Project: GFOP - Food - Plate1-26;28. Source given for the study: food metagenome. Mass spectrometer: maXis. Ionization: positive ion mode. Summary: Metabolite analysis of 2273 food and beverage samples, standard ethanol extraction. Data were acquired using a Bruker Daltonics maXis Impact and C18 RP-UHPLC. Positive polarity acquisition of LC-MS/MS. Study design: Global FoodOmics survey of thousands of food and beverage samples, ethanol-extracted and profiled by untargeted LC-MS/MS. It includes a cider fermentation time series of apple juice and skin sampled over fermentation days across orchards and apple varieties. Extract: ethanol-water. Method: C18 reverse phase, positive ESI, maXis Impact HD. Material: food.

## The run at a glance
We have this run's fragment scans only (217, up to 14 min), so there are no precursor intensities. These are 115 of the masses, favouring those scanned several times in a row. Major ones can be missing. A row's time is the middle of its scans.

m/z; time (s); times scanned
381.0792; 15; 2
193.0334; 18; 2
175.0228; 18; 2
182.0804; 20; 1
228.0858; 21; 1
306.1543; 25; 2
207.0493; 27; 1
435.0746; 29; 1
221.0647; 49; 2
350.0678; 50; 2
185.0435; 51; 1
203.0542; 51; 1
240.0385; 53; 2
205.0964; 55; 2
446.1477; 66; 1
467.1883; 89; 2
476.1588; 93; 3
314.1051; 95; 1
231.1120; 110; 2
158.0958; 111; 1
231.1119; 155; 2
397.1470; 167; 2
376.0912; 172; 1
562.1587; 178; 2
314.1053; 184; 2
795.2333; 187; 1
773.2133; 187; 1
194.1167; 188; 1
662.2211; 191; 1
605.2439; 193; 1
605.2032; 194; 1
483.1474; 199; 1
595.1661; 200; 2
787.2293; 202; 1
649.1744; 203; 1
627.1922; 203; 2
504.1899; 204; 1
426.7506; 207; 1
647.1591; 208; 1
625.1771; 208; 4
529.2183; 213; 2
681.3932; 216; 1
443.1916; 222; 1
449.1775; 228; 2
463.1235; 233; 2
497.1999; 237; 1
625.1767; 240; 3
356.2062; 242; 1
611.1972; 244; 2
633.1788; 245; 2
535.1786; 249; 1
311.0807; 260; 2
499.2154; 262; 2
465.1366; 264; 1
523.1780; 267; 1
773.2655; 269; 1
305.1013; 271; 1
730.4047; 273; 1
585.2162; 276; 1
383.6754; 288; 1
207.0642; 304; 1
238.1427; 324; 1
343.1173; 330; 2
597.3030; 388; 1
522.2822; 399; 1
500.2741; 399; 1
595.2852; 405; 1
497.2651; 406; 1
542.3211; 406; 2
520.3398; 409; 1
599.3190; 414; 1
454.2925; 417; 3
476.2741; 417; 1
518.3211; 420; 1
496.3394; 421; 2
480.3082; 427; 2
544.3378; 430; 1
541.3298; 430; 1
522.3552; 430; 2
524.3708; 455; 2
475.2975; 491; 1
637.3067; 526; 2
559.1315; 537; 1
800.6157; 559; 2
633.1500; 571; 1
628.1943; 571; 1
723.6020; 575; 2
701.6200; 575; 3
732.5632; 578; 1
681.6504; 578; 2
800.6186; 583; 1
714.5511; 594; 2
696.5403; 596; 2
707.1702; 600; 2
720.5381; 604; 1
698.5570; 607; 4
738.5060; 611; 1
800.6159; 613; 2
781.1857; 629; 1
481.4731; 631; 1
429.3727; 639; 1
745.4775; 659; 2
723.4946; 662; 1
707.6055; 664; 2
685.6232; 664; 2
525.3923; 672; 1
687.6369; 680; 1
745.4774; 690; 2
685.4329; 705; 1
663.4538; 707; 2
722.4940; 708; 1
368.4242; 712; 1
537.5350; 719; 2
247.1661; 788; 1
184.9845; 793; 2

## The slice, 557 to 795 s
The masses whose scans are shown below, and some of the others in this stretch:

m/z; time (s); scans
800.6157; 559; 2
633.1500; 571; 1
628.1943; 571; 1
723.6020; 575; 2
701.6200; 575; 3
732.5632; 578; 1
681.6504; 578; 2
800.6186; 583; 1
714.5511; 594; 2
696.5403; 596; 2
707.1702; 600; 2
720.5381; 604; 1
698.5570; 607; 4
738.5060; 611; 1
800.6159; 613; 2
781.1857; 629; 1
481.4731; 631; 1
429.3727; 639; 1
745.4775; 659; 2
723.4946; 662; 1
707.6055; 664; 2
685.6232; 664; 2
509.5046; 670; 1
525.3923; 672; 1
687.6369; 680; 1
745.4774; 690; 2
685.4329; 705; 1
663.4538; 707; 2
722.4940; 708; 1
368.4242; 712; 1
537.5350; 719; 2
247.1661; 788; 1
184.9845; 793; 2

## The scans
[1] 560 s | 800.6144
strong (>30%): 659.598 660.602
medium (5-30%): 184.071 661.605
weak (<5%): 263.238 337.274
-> The ion is C45H87NO8P+.
Assigned peaks: 659.598 C43H79O4+ | 660.602 C39H83NO4P+

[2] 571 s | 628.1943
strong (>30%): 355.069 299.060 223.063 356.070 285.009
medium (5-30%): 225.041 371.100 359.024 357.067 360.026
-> Likely siloxane background ion.

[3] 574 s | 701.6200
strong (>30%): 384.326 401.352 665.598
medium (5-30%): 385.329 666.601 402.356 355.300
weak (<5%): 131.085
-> Ion formula probably C44H81N2O4+. Likely class: Fatty Acyls.
Possible structures for C44H80N2O4 [M+H]+ (probability): CCCCCCC(O)CCCCCCCCCCC(=O)NCc1cccc(CNC(=O)CCCCCCCCCCC(O)CCCCCC)c1 0.28 | CCCCCCC(O)CCCCCCCCCCC(=O)NCc1ccc(CNC(=O)CCCCCCCCCCC(O)CCCCCC)cc1 0.17 | CCCCCCCC(O)CCCCCCCCCC(=O)NCc1cccc(CNC(=O)CCCCCCCCCC(O)CCCCCCC)c1 0.03 | none of these 0.52
Assigned peaks: 131.085 C10H11+ | 355.300 C25H39O+ | 384.326 C26H42NO+ | 401.352 C26H45N2O+ | 665.598 C44H77N2O2+ (loss of 2 H2O)

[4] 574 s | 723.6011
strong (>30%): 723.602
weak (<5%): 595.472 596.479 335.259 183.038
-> Ion formula probably C46H79N2O4+. A better scan would help confirm this.
Assigned peaks: 183.038 C7H7N2O4+ | 335.259 C24H33N+• | 595.472 C39H63O4+ | 596.479 C39H64O4+• | 723.602 C46H79N2O4+ precursor

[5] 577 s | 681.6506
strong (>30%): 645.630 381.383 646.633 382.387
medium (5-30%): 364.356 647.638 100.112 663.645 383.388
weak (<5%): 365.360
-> [M+H]+ of C42H84N2O4; a weak lead is CCCCCCC(O)CCCCCCCCCCC(=O)NCCCCCCNC(=O)CCCCCCCCCCC(O)CCCCCC or something close to it. Likely class: Fatty Acyls.
Assigned peaks: 100.112 C6H14N+ | 364.356 C24H46NO+ | 381.383 C24H49N2O+ | 645.630 C42H81N2O2+ (loss of 2 H2O)

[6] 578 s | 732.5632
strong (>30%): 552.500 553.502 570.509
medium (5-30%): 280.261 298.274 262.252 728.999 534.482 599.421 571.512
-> Ion C40H78NO10+, likely [M+H]+ of C40H77NO10; structure open.
Assigned peaks: 262.252 C18H32N+ | 280.261 C18H34NO+ | 298.274 C18H36NO2+ | 534.482 C34H64NO3+ | 552.500 C34H66NO4+ | 570.509 C34H68NO5+

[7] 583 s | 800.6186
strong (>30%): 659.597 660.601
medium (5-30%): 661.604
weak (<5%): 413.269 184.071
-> Lipid: PE 40:2 (C45H86NO8P, [M+H]+).
Assigned peaks: 659.597 C43H79O4+

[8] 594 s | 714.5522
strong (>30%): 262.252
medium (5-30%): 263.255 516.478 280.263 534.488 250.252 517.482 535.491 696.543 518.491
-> A weak lead: HexCer 34:2;O3, C40H75NO9, [M+H]+.
Assigned peaks: 250.252 C17H32N+ | 262.252 C18H32N+ | 280.263 C18H34NO+ | 516.478 C34H62NO2+ | 518.491 C34H64NO2+ | 534.488 C34H64NO3+

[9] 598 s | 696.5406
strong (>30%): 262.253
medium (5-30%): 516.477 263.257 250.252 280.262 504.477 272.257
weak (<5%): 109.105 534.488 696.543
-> Comes out with scan 8, and together they fit one molecule, C40H75NO9, as [M+H]+ there and [M+H-H2O]+ here. That would make the ion C40H74NO8+.
Assigned peaks: 250.252 C17H32N+ | 262.253 C18H32N+ | 272.257 C16H34NO2+ | 280.262 C18H34NO+ | 504.477 C33H62NO2+ | 516.477 C34H62NO2+ | 534.488 C34H64NO3+ | 696.543 C40H74NO8+ precursor

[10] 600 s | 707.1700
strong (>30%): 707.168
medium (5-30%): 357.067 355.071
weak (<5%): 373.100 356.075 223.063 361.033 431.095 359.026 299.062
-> Likely siloxane background ion. A better scan would help confirm this.

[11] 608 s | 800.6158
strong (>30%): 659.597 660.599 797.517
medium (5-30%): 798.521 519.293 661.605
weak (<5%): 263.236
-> phosphatidylethanolamine; PE 40:2; C45H86NO8P; [M+H]+. Only the total of carbons and double bonds is known.
Assigned peaks: 263.236 C18H31O+ | 659.597 C43H79O4+ | 660.599 C39H83NO4P+

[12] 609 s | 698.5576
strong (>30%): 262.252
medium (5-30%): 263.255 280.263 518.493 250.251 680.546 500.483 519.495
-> Ion C40H76NO8+, likely [M+H]+ of C40H75NO8; structure open.
Assigned peaks: 250.251 C17H32N+ | 262.252 C18H32N+ | 280.263 C18H34NO+ | 500.483 C34H62NO+ | 518.493 C34H64NO2+ | 680.546 C40H74NO7+ (loss of H2O)

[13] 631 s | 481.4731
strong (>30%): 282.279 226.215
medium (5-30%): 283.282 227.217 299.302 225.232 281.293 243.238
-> Ion C30H61N2O2+, likely [M+H]+ of C30H60N2O2; structure open.
Possible structures for C30H60N2O2 [M+H]+ (probability): CCCCCCCCCCCCCCCC(=O)NCCNC(=O)CCCCCCCCCCC (in silico) 0.18 | none of these 0.82
Assigned peaks: 225.232 C14H29N2+ | 226.215 C14H28NO+ | 281.293 C18H37N2+ | 282.279 C18H36NO+ | 299.302 C18H39N2O+

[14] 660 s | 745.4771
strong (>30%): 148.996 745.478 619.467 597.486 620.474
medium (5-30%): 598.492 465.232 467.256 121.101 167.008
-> Ion C41H71NaO8P+, likely [M+Na]+ of C41H71O8P; structure open. Likely class: Glycerophospholipids.
Assigned peaks: 121.101 C9H13+ | 148.996 C2H7NaO4P+ | 167.008 C2H9NaO5P+ | 465.232 C23H39NaO6P+ | 745.478 C41H71NaO8P+ precursor

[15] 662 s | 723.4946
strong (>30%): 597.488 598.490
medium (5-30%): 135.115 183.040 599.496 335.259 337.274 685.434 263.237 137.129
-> Elutes with scan 14, and together they fit one molecule, C41H71O8P, as [M+Na]+ there and [M+H]+ here. That would make the ion C41H72O8P+.
Possible structures for C41H71O8P [M+H]+ (probability): CCC=CCC=CCC=CCCCCCCCC(=O)OC(COC(=O)CCCCCCCC=CCC=CCCCCC)COP(=O)(O)OCC 0.47 | none of these 0.53
Assigned peaks: 183.040 C5H12O5P+ | 263.237 C18H31O+ | 337.274 C21H37O3+ | 597.488 C39H65O4+

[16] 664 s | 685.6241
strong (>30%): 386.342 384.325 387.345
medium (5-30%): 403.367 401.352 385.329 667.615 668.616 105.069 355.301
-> Ion formula probably C44H81N2O3+.
Possible structures for C44H80N2O3 [M+H]+ (probability): CCCCCCCCCCCCCCCCCC(=O)NCc1cccc(CNC(=O)CCCCCCCCCCC(O)CCCCCC)c1 0.26 | none of these 0.74
Assigned peaks: 105.069 C8H9+ | 384.325 C26H42NO+ | 386.342 C26H44NO+ | 401.352 C26H45N2O+ | 403.367 C26H47N2O+ | 667.615 C44H79N2O2+ (loss of H2O) | 668.616 C44H80N2O2+•

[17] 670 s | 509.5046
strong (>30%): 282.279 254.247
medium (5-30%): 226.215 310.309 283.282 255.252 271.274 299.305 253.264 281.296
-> [M+H]+ of C32H64N2O2; a weak lead is N-[2-(tetradecanoylamino)ethyl]hexadecanamide, CCCCCCCCCCCCCCCC(=O)NCCNC(=O)CCCCCCCCCCCCC or something close to it. Likely class: Fatty Acyls.
Assigned peaks: 226.215 C14H28NO+ | 253.264 C16H33N2+ | 254.247 C16H32NO+ | 271.274 C16H35N2O+ | 281.296 C18H37N2+ | 282.279 C18H36NO+ | 299.305 C18H39N2O+ | 310.309 C20H40NO+

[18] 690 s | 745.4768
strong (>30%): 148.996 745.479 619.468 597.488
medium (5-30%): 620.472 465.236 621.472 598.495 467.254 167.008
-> Ion C41H71NaO8P+, likely [M+Na]+ of C41H71O8P; structure open. Likely class: Glycerophospholipids.
Assigned peaks: 148.996 C2H7NaO4P+ | 167.008 C2H9NaO5P+ | 597.488 C39H65O4+ | 745.479 C41H71NaO8P+ precursor

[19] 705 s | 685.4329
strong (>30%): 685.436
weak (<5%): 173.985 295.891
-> [M+Na]+ of C42H63O4P, probably Tris(2,4-di-tert-butylphenyl)phosphate, CC(C)(C)c1ccc(OP(=O)(Oc2ccc(C(C)(C)C)cc2C(C)(C)C)Oc2ccc(C(C)(C)C)cc2C(C)(C)C)c(C(C)(C)C)c1. Likely class: Organic phosphoric acids and derivatives. This ion alone may not settle the call.

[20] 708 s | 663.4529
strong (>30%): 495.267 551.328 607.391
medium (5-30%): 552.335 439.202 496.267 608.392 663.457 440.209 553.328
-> Appears at about the same time as scan 19, and together they fit one molecule, C42H63O4P, as [M+Na]+ there and [M+H]+ here. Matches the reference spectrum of Tris(2,4-di-tert-butylphenyl)phosphate. Formula C42H63O4P, ion [M+H]+, structure CC(C)(C)c1ccc(OP(=O)(Oc2ccc(C(C)(C)C)cc2C(C)(C)C)Oc2ccc(C(C)(C)C)cc2C(C)(C)C)c(C(C)(C)C)c1. Class: Organic phosphoric acids and derivatives.
Assigned peaks: 439.202 C26H32O4P+ | 551.328 C34H48O4P+ | 552.335 C34H49O4P+• | 607.391 C38H56O4P+ (loss of C4H8) | 663.457 C42H64O4P+ precursor

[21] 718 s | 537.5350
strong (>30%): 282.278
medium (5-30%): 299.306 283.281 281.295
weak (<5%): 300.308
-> [M+H]+ of C34H68N2O2; a weak lead is N-[2-(hexadecanoylamino)ethyl]hexadecanamide, CCCCCCCCCCCCCCCC(=O)NCCNC(=O)CCCCCCCCCCCCCCC or something close to it. Likely class: Fatty Acyls.
Assigned peaks: 281.295 C18H37N2+ | 282.278 C18H36NO+ | 299.306 C18H39N2O+

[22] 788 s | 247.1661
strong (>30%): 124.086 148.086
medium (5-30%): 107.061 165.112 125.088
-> Ion formula probably C12H19N6+.
Assigned peaks: 107.061 C6H7N2+ | 124.086 C6H10N3+ | 148.086 C8H10N3+ (loss of C4H9N3) | 165.112 C8H13N4+ (loss of C4H6N2)

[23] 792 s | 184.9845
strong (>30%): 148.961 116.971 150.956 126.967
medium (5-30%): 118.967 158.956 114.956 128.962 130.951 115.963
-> Likely inorganic or metal-containing ion.

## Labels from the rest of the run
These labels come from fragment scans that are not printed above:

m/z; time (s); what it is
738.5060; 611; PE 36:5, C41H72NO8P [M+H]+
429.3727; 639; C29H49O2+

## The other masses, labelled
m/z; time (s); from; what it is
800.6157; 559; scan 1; C45H87NO8P+
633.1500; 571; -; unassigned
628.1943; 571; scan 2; probably a siloxane background ion
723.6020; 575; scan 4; tentatively C46H79N2O4+
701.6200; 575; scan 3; tentatively C44H81N2O4+
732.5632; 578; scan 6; probably C40H77NO10 [M+H]+
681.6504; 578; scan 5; tentatively CCCCCCC(O)CCCCCCCCCCC(=O)NCCCCCCNC(=O)CCCCCCCCCCC(O)CCCCCC or an isomer, C42H84N2O4 [M+H]+, usually a lab contaminant
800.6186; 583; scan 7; PE 40:2, C45H86NO8P [M+H]+
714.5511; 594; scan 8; tentatively HexCer 34:2;O3, C40H75NO9 [M+H]+
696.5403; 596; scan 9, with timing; probably [M+H-H2O]+ of the molecule that gives 714.5511 (tentatively HexCer 34:2;O3)
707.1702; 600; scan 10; probably a siloxane background ion
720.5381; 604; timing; probably [M+Na]+ of the molecule that gives 698.5570 (C40H75NO8)
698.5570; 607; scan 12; probably C40H75NO8 [M+H]+
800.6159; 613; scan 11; PE 40:2, C45H86NO8P [M+H]+
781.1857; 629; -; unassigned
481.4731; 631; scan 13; probably C30H60N2O2 [M+H]+
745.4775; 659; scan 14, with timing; probably [M+Na]+ of the molecule that gives 723.4946 (C41H71O8P)
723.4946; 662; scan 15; probably C41H71O8P [M+H]+
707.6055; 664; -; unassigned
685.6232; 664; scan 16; tentatively C44H81N2O3+
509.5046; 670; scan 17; tentatively N-[2-(tetradecanoylamino)ethyl]hexadecanamide or an isomer, C32H64N2O2 [M+H]+, usually a lab contaminant
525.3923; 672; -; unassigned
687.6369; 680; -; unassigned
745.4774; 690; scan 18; probably C41H71O8P [M+Na]+
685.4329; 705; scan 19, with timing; probably [M+Na]+ of the molecule that gives 663.4538 (putatively Tris(2,4-di-tert-butylphenyl)phosphate), usually a lab contaminant
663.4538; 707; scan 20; putatively Tris(2,4-di-tert-butylphenyl)phosphate, C42H63O4P [M+H]+, usually a lab contaminant
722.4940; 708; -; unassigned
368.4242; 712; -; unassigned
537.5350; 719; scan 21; tentatively N-[2-(hexadecanoylamino)ethyl]hexadecanamide or an isomer, C34H68N2O2 [M+H]+, usually a lab contaminant
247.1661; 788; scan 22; tentatively C12H19N6+
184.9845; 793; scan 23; probably an inorganic or metal-containing ion

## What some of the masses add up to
- At 594 s, 2 masses probably come from one molecule, tentatively HexCer 34:2;O3 (C40H75NO9): 714.5511 [M+H]+ and 696.5403 [M+H-H2O]+.
- At 607 s, 2 masses probably come from one molecule, C40H75NO8: 698.5570 [M+H]+ and 720.5381 [M+Na]+.
- At 662 s, 2 masses probably come from one molecule, C41H71O8P: 723.4946 [M+H]+ and 745.4775 [M+Na]+.
- At 707 s, 2 masses probably come from one molecule, putatively Tris(2,4-di-tert-butylphenyl)phosphate (C42H63O4P), usually a lab contaminant: 663.4538 [M+H]+ and 685.4329 [M+Na]+.